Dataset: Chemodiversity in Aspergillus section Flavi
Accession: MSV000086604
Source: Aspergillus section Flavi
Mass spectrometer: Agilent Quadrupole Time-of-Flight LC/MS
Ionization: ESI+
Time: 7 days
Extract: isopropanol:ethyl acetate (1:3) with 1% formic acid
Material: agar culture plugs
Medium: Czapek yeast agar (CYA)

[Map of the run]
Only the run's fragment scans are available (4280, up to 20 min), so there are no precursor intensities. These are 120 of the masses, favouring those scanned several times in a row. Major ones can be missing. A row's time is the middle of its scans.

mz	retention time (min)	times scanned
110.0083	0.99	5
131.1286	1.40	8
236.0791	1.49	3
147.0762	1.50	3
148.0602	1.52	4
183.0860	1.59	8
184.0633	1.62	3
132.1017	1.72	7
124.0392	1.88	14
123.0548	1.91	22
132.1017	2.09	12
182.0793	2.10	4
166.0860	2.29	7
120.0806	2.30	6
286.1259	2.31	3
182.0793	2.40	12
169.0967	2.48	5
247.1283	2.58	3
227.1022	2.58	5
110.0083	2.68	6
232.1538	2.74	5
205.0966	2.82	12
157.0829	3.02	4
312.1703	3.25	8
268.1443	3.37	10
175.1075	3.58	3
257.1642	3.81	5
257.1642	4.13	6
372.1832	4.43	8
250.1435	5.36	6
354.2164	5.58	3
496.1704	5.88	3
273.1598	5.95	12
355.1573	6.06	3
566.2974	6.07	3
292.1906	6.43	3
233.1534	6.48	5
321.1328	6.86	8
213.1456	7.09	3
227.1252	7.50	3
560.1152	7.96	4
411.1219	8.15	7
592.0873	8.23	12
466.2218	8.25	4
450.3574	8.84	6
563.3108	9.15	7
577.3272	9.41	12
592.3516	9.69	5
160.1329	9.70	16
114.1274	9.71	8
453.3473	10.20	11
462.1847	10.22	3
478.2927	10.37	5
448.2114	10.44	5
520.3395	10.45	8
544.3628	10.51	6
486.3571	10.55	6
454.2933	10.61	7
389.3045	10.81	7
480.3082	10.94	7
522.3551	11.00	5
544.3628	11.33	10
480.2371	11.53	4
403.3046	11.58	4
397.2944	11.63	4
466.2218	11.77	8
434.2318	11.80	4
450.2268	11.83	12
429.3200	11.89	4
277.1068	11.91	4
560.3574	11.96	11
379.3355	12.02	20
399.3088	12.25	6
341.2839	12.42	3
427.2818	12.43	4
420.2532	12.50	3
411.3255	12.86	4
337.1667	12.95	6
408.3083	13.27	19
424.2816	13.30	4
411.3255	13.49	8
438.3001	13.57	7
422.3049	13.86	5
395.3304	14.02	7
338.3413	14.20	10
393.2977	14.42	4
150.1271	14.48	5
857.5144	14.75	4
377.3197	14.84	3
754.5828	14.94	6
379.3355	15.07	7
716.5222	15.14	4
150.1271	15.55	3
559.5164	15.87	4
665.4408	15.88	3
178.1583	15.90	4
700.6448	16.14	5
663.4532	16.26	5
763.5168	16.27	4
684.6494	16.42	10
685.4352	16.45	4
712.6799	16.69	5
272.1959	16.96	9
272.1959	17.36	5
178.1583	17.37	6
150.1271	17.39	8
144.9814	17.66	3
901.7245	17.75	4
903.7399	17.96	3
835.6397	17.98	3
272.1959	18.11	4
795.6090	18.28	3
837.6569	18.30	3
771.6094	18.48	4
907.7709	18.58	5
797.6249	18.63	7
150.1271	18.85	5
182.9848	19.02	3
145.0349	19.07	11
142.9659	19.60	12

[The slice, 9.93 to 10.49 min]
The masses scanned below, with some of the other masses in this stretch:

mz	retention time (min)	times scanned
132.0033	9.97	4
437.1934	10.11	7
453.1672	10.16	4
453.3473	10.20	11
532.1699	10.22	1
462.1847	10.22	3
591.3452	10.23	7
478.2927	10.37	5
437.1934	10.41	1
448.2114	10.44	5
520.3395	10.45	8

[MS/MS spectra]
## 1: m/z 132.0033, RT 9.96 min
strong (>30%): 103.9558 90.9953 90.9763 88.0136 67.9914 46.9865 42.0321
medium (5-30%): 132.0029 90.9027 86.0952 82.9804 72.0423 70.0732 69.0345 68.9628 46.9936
Reads as inorganic or metal-containing ion. This scan alone may not settle the call. (p = 0.78)

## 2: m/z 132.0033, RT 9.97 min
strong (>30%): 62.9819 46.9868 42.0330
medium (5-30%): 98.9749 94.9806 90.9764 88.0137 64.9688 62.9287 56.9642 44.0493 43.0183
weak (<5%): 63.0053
Reads as inorganic or metal-containing ion. (p = 0.80)

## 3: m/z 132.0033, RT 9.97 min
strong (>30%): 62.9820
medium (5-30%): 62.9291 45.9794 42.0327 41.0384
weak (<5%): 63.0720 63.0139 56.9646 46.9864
Reads as inorganic or metal-containing ion. (p = 0.80)

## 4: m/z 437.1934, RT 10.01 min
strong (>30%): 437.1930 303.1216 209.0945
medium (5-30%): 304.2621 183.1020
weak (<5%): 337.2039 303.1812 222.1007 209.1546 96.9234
Best ion formula, uncertain: C24H30NaO6+. This scan alone may not settle the call. (p = 0.69).
Peak formulas, by exact mass:
- 437.1930 C24H30NaO6+ (precursor)
- 303.1216 C17H19O5+
- 222.1007 C14H15NaO+•
- 183.1020 C10H15O3+
Candidates for C24H30O6 [M+Na]+, with the chance of each:
- Eplerenone, COC(=O)C1CC2=CC(=O)CCC2(C)C23OC2CC2(C)C(CCC24CCC(=O)O4)C13, p=0.14
- none of these, p=0.86

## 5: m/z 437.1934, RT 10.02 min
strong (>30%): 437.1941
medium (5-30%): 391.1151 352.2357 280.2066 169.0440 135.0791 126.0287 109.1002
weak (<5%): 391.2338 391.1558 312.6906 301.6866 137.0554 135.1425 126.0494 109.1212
Best ion formula, uncertain: C24H30NaO6+. This scan alone may not settle the call.

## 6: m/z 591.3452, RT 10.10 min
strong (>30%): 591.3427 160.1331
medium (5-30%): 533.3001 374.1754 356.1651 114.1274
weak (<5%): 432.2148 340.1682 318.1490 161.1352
By mass alone: 160.1331 C8H18NO2+, 114.1274 C7H16N+.

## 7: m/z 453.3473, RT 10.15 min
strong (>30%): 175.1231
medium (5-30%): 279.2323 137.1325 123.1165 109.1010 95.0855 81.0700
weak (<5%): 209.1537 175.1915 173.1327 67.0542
Best ion formula, uncertain: C29H45N2O2+. (p = 0.82).
Peak formulas, by exact mass:
- 279.2323 C18H31O2+
- 175.1231 C11H15N2+
- 137.1325 C10H17+
- 123.1165 C9H15+
- 109.1010 C8H13+
- 95.0855 C7H11+
- 81.0700 C6H9+

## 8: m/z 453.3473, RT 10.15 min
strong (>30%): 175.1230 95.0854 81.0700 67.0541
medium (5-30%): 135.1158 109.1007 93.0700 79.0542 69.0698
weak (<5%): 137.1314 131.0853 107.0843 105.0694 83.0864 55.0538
Best ion formula, uncertain: C29H45N2O2+. This scan alone may not settle the call. (p = 0.80).
Peak formulas, by exact mass:
- 175.1230 C11H15N2+
- 135.1158 C10H15+
- 109.1007 C8H13+
- 95.0854 C7H11+
- 93.0700 C7H9+
- 81.0700 C6H9+
- 79.0542 C6H7+
- 69.0698 C5H9+
- 67.0541 C5H7+
- 55.0538 C4H7+

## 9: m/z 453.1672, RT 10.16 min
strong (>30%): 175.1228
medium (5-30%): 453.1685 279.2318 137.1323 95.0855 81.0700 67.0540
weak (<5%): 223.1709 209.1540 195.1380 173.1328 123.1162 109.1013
By mass alone: 137.1323 C10H17+, 95.0855 C7H11+, 81.0700 C6H9+, 67.0540 C5H7+.

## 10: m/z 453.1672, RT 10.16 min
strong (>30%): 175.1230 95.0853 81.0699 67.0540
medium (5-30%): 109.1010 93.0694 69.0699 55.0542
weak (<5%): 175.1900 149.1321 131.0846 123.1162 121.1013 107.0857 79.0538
By mass alone: 109.1010 C8H13+, 95.0853 C7H11+, 93.0694 C7H9+, 81.0699 C6H9+, 69.0699 C5H9+, 67.0540 C5H7+, 55.0542 C4H7+.

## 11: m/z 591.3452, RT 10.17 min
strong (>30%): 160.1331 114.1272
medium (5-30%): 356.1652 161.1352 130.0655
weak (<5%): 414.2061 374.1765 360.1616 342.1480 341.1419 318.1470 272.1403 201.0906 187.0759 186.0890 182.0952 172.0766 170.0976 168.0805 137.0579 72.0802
By mass alone: 160.1331 C8H18NO2+, 130.0655 C9H8N+, 114.1272 C7H16N+. Tentative formulas, best first: C32H51N2O6S+, score 0.20.

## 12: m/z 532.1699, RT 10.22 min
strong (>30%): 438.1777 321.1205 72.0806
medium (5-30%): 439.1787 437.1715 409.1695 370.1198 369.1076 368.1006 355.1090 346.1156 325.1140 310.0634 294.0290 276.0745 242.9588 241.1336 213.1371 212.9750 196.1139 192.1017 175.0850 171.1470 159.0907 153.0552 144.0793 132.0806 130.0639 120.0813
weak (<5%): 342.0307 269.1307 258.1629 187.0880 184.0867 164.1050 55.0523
By mass alone: 159.0907 C10H11N2+, 132.0806 C9H10N+, 120.0813 C8H10N+, 72.0806 C4H10N+.

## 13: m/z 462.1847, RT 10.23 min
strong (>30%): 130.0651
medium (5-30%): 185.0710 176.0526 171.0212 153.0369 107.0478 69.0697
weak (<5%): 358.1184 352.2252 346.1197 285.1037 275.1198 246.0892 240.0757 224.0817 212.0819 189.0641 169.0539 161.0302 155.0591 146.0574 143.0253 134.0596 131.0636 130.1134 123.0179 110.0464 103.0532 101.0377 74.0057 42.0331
By mass alone: 130.0651 C9H8N+, 69.0697 C5H9+.

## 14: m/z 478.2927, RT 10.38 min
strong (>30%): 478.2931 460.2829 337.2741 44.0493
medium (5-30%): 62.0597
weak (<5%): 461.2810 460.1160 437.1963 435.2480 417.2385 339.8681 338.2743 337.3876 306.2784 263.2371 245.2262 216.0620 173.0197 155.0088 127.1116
LPE 18:2, C23H44NO7P, [M+H]+; lysophosphatidylethanolamine by its class-specific fragments.
Peak formulas, by exact mass:
- 478.2931 C23H45NO7P+ (precursor)
- 460.2829 C23H43NO6P+ (loss of H2O)
- 417.2385 C21H38O6P+ (loss of C2H7NO)
- 337.2741 C21H37O3+
- 306.2784 C20H36NO+
- 62.0597 C2H8NO+
- 44.0493 C2H6N+

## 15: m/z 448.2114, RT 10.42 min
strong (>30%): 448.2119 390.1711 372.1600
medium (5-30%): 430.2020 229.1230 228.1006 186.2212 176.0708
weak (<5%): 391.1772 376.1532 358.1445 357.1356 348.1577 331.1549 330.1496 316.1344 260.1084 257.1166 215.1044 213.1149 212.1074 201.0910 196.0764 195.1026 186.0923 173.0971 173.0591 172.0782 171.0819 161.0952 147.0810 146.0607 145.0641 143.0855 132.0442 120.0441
Composition C27H30NO5+; not identified further. (p = 0.98).
Peak formulas, by exact mass:
- 448.2119 C27H30NO5+ (precursor)
- 430.2020 C27H28NO4+ (loss of H2O)
- 390.1711 C24H24NO4+ (loss of C3H6O)
- 376.1532 C23H22NO4+ (loss of C4H8O)
- 372.1600 C24H22NO3+ (loss of C3H8O2)
- 358.1445 C23H20NO3+ (loss of C4H10O2)
- 330.1496 C22H20NO2+
- 257.1166 C16H17O3+
- 228.1006 C14H14NO2+
- 212.1074 C14H14NO+
- 176.0708 C10H10NO2+
- 147.0810 C10H11O+

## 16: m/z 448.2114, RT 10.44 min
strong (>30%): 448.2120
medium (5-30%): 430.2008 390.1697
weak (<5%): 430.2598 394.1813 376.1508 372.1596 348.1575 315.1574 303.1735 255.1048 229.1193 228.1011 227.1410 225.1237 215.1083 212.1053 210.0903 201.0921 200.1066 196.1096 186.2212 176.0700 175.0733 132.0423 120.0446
Composition C27H30NO5+; not identified further. (p = 0.99). Likely class: Naphthopyrans.
Peak formulas, by exact mass:
- 448.2120 C27H30NO5+ (precursor)
- 430.2008 C27H28NO4+ (loss of H2O)
- 390.1697 C24H24NO4+ (loss of C3H6O)
- 372.1596 C24H22NO3+ (loss of C3H8O2)
- 348.1575 C22H22NO3+
- 315.1574 C19H23O4+
- 303.1735 C22H23O+
- 228.1011 C14H14NO2+
- 210.0903 C14H12NO+
- 200.1066 C13H14NO+
- 176.0700 C10H10NO2+

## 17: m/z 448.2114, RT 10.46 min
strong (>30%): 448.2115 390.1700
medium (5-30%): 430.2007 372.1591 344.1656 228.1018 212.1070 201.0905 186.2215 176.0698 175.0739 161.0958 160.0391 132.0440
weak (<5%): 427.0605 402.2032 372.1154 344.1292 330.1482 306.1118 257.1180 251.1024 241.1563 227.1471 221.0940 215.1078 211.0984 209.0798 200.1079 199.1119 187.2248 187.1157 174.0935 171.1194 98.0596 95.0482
Composition C27H30NO5+; not identified further. (p = 0.98).
Peak formulas, by exact mass:
- 448.2115 C27H30NO5+ (precursor)
- 430.2007 C27H28NO4+ (loss of H2O)
- 390.1700 C24H24NO4+ (loss of C3H6O)
- 372.1591 C24H22NO3+ (loss of C3H8O2)
- 330.1482 C22H20NO2+
- 228.1018 C14H14NO2+
- 212.1070 C14H14NO+
- 201.0905 C13H13O2+
- 176.0698 C10H10NO2+
- 161.0958 C11H13O+
- 160.0391 C9H6NO2+
- 132.0440 C8H6NO+

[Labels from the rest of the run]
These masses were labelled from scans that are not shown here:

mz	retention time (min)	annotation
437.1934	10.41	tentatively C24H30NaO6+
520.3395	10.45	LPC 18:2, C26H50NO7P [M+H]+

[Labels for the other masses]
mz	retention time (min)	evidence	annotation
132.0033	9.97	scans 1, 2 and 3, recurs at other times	probably an inorganic or metal-containing ion (perhaps background, or a peak's tail)
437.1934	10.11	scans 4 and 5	tentatively C24H30NaO6+
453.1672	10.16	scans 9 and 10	no label
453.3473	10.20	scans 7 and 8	tentatively C29H45N2O2+
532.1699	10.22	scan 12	no label
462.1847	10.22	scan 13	no label
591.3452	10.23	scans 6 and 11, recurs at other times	no label (perhaps background, or a peak's tail)
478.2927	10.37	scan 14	LPE 18:2, C23H44NO7P [M+H]+
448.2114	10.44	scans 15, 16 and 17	C27H30NO5+